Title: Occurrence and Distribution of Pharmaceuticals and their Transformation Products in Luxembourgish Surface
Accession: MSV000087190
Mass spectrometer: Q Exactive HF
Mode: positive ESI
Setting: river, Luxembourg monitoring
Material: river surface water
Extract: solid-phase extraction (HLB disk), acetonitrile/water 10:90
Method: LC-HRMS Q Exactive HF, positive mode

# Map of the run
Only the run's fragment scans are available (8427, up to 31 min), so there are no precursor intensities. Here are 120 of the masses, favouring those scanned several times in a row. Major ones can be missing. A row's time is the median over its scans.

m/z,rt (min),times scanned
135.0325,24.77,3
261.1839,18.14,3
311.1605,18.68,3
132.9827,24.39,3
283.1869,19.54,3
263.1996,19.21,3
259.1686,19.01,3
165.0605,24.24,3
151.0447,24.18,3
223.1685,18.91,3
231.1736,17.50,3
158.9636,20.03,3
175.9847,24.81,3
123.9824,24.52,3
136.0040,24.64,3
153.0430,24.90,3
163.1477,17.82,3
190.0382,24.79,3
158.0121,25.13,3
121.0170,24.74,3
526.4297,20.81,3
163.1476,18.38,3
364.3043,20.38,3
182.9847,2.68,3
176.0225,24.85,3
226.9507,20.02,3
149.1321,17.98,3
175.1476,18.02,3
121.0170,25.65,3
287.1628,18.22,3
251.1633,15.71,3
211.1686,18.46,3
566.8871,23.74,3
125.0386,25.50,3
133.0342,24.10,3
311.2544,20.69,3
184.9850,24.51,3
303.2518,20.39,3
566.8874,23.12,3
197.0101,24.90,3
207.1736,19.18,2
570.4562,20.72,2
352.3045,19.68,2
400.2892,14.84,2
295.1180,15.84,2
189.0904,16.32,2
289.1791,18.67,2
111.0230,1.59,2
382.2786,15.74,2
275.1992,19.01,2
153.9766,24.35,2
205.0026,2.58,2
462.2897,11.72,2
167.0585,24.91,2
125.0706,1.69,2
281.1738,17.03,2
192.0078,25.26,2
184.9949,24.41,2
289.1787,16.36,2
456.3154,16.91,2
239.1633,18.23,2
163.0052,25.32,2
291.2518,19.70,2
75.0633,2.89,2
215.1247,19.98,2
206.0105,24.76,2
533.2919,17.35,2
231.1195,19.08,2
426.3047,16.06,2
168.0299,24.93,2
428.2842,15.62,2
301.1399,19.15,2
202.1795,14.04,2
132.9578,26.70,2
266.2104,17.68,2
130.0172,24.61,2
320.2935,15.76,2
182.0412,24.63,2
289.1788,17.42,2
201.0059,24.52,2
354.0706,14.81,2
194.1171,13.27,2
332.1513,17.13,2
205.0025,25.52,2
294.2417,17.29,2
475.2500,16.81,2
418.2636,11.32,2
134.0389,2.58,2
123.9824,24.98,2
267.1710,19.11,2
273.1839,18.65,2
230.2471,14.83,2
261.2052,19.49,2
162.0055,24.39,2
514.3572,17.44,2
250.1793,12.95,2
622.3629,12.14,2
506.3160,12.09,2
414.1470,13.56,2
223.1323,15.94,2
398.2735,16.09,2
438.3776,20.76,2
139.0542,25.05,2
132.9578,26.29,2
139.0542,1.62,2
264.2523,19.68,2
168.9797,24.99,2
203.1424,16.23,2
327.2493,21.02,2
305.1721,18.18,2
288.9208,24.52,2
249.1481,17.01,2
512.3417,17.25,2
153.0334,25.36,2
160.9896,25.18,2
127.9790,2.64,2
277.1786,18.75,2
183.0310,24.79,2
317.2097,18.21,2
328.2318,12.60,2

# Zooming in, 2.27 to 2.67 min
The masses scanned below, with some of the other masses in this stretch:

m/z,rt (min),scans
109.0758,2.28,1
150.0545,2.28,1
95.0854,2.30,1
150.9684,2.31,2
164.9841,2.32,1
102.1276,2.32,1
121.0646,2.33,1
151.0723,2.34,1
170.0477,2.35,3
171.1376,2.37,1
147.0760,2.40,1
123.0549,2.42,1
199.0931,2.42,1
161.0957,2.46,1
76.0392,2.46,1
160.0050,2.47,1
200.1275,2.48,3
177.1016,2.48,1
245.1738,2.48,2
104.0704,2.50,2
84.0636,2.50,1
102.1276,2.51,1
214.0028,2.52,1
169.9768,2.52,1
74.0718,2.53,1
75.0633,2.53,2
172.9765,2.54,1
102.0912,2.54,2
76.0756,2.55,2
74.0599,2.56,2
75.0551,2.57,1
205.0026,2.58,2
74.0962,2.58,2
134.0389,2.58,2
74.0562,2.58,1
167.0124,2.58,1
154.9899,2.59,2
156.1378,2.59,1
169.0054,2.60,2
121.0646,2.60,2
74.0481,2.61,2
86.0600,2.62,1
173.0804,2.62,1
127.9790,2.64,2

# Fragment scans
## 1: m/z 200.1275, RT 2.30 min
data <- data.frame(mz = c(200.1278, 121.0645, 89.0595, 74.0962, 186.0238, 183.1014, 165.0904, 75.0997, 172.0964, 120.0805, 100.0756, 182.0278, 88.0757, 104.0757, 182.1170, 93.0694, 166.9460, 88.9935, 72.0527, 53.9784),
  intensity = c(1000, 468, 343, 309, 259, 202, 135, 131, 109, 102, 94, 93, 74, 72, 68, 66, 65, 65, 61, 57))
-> Composition C10H18NO3+; not identified further. Class: Phenol ethers.
Peaks:
89.0595 C4H9O2+ (loss of C6H9NO)
93.0694 C7H9+ (loss of C3H9NO3)
121.0645 C8H9O+
165.0904 C10H13O2+ (loss of H2O + NH3)
172.0964 C8H14NO3+ (loss of C2H4)
182.1170 C10H16NO2+ (loss of H2O)
183.1014 C10H15O3+ (loss of NH3)
200.1278 C10H18NO3+ (precursor)

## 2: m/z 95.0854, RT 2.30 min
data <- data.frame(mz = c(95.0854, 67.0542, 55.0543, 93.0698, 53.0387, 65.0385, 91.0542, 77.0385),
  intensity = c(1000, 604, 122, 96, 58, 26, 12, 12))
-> Composition C7H11+; not identified further.
Candidates for C7H12O [M+H-H2O]+, with the chance of each:
11% 2E,4Z-Heptadien-1-ol, CCC=CC=CCO
89% none of these
Peaks:
53.0387 C4H5+ (loss of C3H6)
55.0543 C4H7+ (loss of C3H4)
65.0385 C5H5+ (loss of C2H6)
67.0542 C5H7+ (loss of C2H4)
95.0854 C7H11+ (precursor)

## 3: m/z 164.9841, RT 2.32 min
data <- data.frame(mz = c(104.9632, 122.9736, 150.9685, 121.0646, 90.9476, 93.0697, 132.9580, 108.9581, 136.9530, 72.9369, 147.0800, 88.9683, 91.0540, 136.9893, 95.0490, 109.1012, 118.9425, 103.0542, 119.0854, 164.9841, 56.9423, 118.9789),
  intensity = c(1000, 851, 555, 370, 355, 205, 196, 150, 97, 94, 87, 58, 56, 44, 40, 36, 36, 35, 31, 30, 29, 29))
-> Probably not a sample metabolite as such: iron adduct ion, FeC3H9O4+.

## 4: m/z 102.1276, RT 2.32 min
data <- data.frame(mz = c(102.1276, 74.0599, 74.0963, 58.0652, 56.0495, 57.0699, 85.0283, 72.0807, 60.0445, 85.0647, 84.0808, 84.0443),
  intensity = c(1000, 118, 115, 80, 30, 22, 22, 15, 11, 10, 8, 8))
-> Composition C6H16N+; not identified further. Class: Organonitrogen compounds.
Peaks:
57.0699 C4H9+ (loss of C2H7N)
58.0652 C3H8N+ (loss of C3H8)
72.0807 C4H10N+ (loss of C2H6)
74.0963 C4H12N+ (loss of C2H4)
102.1276 C6H16N+ (precursor)

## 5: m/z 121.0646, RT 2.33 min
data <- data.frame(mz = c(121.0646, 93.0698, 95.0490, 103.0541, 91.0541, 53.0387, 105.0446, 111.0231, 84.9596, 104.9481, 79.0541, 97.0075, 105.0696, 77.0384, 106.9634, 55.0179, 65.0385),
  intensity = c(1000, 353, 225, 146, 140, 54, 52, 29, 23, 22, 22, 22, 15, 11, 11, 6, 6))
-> Composition C8H9O+; not identified further.
Peaks:
53.0387 C4H5+ (loss of C4H4O)
79.0541 C6H7+ (loss of C2H2O)
91.0541 C7H7+ (loss of CH2O)
93.0698 C7H9+ (loss of CO)
95.0490 C6H7O+ (loss of C2H2)
103.0541 C8H7+ (loss of H2O)
121.0646 C8H9O+ (precursor)

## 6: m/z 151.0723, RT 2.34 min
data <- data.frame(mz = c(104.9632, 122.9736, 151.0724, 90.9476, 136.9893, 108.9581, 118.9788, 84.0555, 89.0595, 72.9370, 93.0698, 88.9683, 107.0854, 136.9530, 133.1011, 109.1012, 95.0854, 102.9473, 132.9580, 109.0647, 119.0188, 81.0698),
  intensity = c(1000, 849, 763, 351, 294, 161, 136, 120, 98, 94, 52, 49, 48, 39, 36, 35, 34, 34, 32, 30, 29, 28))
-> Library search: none. No formula scored well. Fragments with one fitting formula: 89.0595 C4H9O2+.

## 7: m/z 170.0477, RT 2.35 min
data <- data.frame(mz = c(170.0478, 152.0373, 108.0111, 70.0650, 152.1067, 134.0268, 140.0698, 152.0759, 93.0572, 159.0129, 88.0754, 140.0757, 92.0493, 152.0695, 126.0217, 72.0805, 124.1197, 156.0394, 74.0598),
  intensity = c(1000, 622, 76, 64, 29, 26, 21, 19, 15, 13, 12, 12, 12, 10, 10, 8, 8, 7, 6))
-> [M+H]+ of C4H11NO4S; best candidate, uncertain: 2-(2-hydroxyethylamino)ethanesulfonic acid, O=S(=O)(O)CCNCCO. Class: Organic sulfonic acids and derivatives.
Candidates for C4H11NO4S [M+H]+, with the chance of each:
58% 2-(2-hydroxyethylamino)ethanesulfonic acid, O=S(=O)(O)CCNCCO
42% none of these
Peaks:
70.0650 C4H8N+
108.0111 C2H6NO2S+ (loss of C2H6O2)
134.0268 C4H8NO2S+ (loss of 2 H2O)
152.0373 C4H10NO3S+ (loss of H2O)
170.0478 C4H12NO4S+ (precursor)

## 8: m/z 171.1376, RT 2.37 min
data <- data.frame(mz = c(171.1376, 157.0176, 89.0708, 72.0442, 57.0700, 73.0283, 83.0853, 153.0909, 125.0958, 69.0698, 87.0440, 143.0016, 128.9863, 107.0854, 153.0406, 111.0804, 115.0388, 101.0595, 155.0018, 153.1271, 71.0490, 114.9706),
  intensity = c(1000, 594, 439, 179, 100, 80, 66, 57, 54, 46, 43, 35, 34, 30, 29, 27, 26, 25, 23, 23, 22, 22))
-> Likely formula C10H18O2 ([M+H]+, ion C10H19O2+).

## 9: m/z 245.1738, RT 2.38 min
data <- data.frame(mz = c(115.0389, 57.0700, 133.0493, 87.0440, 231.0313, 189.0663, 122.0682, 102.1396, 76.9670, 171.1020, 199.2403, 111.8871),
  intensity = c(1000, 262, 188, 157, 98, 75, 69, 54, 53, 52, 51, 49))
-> Likely formula C13H24O4 ([M+H]+, ion C13H25O4+). Class: Fatty Acyls.
Peaks:
57.0700 C4H9+ (loss of C9H16O4)
87.0440 C4H7O2+ (loss of C9H18O2)
115.0389 C5H7O3+ (loss of C8H18O)
133.0493 C5H9O4+ (loss of C8H16)
171.1020 C9H15O3+ (loss of C4H10O)

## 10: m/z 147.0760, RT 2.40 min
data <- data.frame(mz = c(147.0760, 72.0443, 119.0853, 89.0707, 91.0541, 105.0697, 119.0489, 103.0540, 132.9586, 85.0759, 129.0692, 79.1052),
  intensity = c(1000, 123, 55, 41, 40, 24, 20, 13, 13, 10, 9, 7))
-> Likely formula C5H10N2O3 ([M+H]+, ion C5H11N2O3+).
Candidates for C5H10N2O3 [M+H]+, with the chance of each:
13% 4,5-Dihydroxy-1,3-dimethylimidazolidin-2-one, CN1C(=O)N(C)C(O)C1O
87% none of these
Peaks:
72.0443 C3H6NO+ (loss of C2H5NO2)
85.0759 C4H9N2+ (loss of CH2O3)
89.0707 C3H9N2O+ (loss of C2H2O2)
147.0760 C5H11N2O3+ (precursor)

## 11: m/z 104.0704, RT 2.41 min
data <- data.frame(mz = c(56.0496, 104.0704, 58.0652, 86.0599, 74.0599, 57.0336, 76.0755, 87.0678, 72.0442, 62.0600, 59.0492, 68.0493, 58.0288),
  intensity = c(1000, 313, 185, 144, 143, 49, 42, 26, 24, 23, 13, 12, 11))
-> Composition C4H10NO2+; not identified further.
Peaks:
56.0496 C3H6N+ (loss of CH4O2)
57.0336 C3H5O+ (loss of CH5NO)
58.0652 C3H8N+ (loss of CH2O2)
74.0599 C3H8NO+ (loss of CH2O)
76.0755 C3H10NO+ (loss of CO)
86.0599 C4H8NO+ (loss of H2O)
104.0704 C4H10NO2+ (precursor)

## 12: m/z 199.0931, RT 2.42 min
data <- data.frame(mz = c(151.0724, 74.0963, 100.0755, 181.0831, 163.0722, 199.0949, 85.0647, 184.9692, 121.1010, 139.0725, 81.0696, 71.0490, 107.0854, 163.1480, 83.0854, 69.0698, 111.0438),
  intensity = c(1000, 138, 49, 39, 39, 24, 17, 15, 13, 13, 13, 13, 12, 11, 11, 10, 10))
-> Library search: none. No formula scored well.

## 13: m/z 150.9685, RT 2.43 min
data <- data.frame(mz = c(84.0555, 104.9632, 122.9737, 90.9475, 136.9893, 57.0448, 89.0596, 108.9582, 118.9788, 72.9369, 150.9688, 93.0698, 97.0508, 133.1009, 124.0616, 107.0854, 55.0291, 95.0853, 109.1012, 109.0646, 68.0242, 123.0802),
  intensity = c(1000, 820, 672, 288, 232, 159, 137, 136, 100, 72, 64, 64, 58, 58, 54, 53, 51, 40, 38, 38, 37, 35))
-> Probably not a sample metabolite as such: iron adduct ion, FeC2H7O4+.

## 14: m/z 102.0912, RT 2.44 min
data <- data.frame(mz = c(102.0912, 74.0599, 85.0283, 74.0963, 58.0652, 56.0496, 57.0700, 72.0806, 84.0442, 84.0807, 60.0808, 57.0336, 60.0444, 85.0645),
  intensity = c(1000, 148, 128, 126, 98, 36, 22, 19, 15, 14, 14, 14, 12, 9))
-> Composition C5H12NO+; not identified further. Class: Carboxylic acids and derivatives.
Peaks:
56.0496 C3H6N+ (loss of C2H6O)
57.0336 C3H5O+ (loss of C2H7N)
57.0700 C4H9+ (loss of CH3NO)
58.0652 C3H8N+ (loss of C2H4O)
60.0444 C2H6NO+ (loss of C3H6)
60.0808 C3H10N+ (loss of C2H2O)
72.0806 C4H10N+ (loss of CH2O)
74.0599 C3H8NO+ (loss of C2H4)
74.0963 C4H12N+ (loss of CO)
84.0807 C5H10N+ (loss of H2O)
85.0645 C5H9O+ (loss of NH3)
102.0912 C5H12NO+ (precursor)

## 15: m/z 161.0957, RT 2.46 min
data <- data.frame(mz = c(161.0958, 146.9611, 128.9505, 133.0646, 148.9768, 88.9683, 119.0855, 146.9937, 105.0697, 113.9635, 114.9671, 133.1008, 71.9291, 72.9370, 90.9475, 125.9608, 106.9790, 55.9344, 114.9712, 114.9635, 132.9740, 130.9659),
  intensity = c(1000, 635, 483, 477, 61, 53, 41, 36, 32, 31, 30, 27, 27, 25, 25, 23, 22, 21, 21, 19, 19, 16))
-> Ion formula probably C11H13O+.

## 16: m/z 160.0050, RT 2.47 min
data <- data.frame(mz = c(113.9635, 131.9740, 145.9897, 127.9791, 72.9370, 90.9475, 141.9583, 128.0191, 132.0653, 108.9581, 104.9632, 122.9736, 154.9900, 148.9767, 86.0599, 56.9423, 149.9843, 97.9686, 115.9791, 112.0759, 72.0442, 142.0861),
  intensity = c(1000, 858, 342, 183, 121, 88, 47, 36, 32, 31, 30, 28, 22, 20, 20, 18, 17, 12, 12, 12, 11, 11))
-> Reads as inorganic or metal-containing ion.

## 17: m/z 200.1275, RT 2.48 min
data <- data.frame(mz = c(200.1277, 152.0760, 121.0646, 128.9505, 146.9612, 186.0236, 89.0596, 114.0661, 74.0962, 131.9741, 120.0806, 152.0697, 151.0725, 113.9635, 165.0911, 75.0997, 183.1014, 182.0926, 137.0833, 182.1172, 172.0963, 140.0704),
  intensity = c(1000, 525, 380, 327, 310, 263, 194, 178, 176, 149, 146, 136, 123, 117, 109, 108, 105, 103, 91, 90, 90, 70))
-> Ion formula probably C10H18NO3+.

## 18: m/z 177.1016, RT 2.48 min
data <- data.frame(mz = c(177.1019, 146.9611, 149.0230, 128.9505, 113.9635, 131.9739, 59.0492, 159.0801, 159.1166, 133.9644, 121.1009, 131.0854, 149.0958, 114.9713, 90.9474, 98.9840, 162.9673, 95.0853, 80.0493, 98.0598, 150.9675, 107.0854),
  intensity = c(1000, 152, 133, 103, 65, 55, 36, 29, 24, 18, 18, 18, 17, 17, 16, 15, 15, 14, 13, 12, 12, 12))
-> Likely formula C10H12N2O ([M+H]+, ion C10H13N2O+).

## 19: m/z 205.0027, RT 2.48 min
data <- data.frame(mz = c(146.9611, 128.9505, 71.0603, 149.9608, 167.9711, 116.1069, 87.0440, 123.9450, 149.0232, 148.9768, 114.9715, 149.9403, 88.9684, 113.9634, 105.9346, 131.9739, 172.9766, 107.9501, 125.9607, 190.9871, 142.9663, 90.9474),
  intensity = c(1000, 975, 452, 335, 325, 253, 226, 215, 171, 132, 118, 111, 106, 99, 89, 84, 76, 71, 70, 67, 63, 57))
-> Reads as inorganic or metal-containing ion.

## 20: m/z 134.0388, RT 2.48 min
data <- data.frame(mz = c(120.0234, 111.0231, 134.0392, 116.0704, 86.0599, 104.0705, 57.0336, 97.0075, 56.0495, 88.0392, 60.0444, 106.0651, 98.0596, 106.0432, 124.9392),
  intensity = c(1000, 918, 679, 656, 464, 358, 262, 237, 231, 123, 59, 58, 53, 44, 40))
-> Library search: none. No formula scored well. Fragments with one fitting formula: 60.0444 C2H6NO+, 57.0336 C3H5O+, 56.0495 C3H6N+.

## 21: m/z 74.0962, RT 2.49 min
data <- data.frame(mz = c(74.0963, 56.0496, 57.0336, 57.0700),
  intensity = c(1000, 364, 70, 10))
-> Ion formula probably C4H12N+. May be an in-source fragment.

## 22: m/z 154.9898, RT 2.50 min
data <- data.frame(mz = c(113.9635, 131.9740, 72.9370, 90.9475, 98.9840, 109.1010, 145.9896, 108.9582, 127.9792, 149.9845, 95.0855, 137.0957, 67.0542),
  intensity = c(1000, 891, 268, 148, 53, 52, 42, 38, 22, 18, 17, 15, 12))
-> Reads as inorganic or metal-containing ion.

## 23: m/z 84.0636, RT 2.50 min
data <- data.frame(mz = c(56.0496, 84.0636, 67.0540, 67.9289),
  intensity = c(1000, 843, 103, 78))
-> Likely formula C4H6N2 ([M+H]+, ion C4H7N2+). The selected precursor is its M+1 isotope peak.

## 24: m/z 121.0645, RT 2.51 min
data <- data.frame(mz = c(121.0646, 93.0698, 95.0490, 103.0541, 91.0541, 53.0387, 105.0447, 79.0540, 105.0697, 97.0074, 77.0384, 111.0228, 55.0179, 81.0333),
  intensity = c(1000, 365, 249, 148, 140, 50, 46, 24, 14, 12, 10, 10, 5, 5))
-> Composition C8H9O+; not identified further.
Peaks:
53.0387 C4H5+ (loss of C4H4O)
79.0540 C6H7+ (loss of C2H2O)
91.0541 C7H7+ (loss of CH2O)
93.0698 C7H9+ (loss of CO)
95.0490 C6H7O+ (loss of C2H2)
103.0541 C8H7+ (loss of H2O)
121.0646 C8H9O+ (precursor)

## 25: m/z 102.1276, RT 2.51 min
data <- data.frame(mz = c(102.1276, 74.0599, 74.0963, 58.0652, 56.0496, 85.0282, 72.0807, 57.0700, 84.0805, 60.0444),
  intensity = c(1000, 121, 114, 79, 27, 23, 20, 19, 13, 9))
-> Composition C6H16N+; not identified further. Class: Organonitrogen compounds.
Peaks:
57.0700 C4H9+ (loss of C2H7N)
58.0652 C3H8N+ (loss of C3H8)
72.0807 C4H10N+ (loss of C2H6)
74.0963 C4H12N+ (loss of C2H4)
102.1276 C6H16N+ (precursor)

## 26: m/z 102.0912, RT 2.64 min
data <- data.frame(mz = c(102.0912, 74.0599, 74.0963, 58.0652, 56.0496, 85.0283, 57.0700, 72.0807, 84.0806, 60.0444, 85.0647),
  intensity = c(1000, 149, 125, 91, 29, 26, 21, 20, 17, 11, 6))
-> Composition C5H12NO+; not identified further.
Peaks:
56.0496 C3H6N+ (loss of C2H6O)
57.0700 C4H9+ (loss of CH3NO)
58.0652 C3H8N+ (loss of C2H4O)
60.0444 C2H6NO+ (loss of C3H6)
72.0807 C4H10N+ (loss of CH2O)
74.0599 C3H8NO+ (loss of C2H4)
74.0963 C4H12N+ (loss of CO)
84.0806 C5H10N+ (loss of H2O)
102.0912 C5H12NO+ (precursor)

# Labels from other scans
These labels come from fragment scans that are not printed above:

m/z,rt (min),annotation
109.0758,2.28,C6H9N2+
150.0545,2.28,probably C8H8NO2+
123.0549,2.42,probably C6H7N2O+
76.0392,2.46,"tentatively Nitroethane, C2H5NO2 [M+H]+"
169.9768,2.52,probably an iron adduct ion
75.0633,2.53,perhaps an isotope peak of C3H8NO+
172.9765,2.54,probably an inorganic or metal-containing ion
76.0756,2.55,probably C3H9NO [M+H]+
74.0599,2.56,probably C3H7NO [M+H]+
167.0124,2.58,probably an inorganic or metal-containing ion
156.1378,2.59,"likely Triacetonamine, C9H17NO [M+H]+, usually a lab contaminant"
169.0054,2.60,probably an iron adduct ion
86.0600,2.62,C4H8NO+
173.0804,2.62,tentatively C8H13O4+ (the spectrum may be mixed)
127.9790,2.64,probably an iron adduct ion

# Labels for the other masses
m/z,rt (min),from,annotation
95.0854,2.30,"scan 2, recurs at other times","C7H11+ (perhaps background, or a peak's tail)"
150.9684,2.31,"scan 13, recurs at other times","probably an iron adduct ion (perhaps background, or a peak's tail)"
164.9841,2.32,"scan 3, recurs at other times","probably an iron adduct ion (perhaps background, or a peak's tail)"
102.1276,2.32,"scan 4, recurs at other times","C6H16N+ (perhaps background, or a peak's tail)"
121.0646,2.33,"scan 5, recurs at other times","C8H9O+ (perhaps background, or a peak's tail)"
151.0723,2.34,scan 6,unlabelled
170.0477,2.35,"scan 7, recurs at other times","tentatively 2-(2-hydroxyethylamino)ethanesulfonic acid, C4H11NO4S [M+H]+ (perhaps background, or a peak's tail)"
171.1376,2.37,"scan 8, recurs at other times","probably C10H18O2 [M+H]+ (perhaps background, or a peak's tail)"
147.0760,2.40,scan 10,probably C5H10N2O3 [M+H]+
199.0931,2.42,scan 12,unlabelled
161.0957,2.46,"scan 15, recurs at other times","tentatively C11H13O+ (perhaps background, or a peak's tail)"
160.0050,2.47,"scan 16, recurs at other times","probably an inorganic or metal-containing ion (perhaps background, or a peak's tail)"
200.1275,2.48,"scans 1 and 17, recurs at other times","C10H18NO3+ (perhaps background, or a peak's tail)"
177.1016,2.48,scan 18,probably C10H12N2O [M+H]+
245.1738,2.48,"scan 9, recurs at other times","probably C13H24O4 [M+H]+ (perhaps background, or a peak's tail)"
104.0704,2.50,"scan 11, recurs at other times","C4H10NO2+ (perhaps background, or a peak's tail)"
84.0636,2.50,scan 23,perhaps an isotope peak of C4H7N2+
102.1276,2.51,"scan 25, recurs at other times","C6H16N+ (perhaps background, or a peak's tail)"
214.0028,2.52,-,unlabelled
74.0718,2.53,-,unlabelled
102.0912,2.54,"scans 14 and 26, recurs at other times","C5H12NO+ (perhaps background, or a peak's tail)"
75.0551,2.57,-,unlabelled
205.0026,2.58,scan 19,probably an inorganic or metal-containing ion
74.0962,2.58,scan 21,tentatively C4H12N+
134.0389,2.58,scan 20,unlabelled
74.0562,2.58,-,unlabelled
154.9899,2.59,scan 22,probably an inorganic or metal-containing ion
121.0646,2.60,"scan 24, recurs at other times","C8H9O+ (perhaps background, or a peak's tail)"
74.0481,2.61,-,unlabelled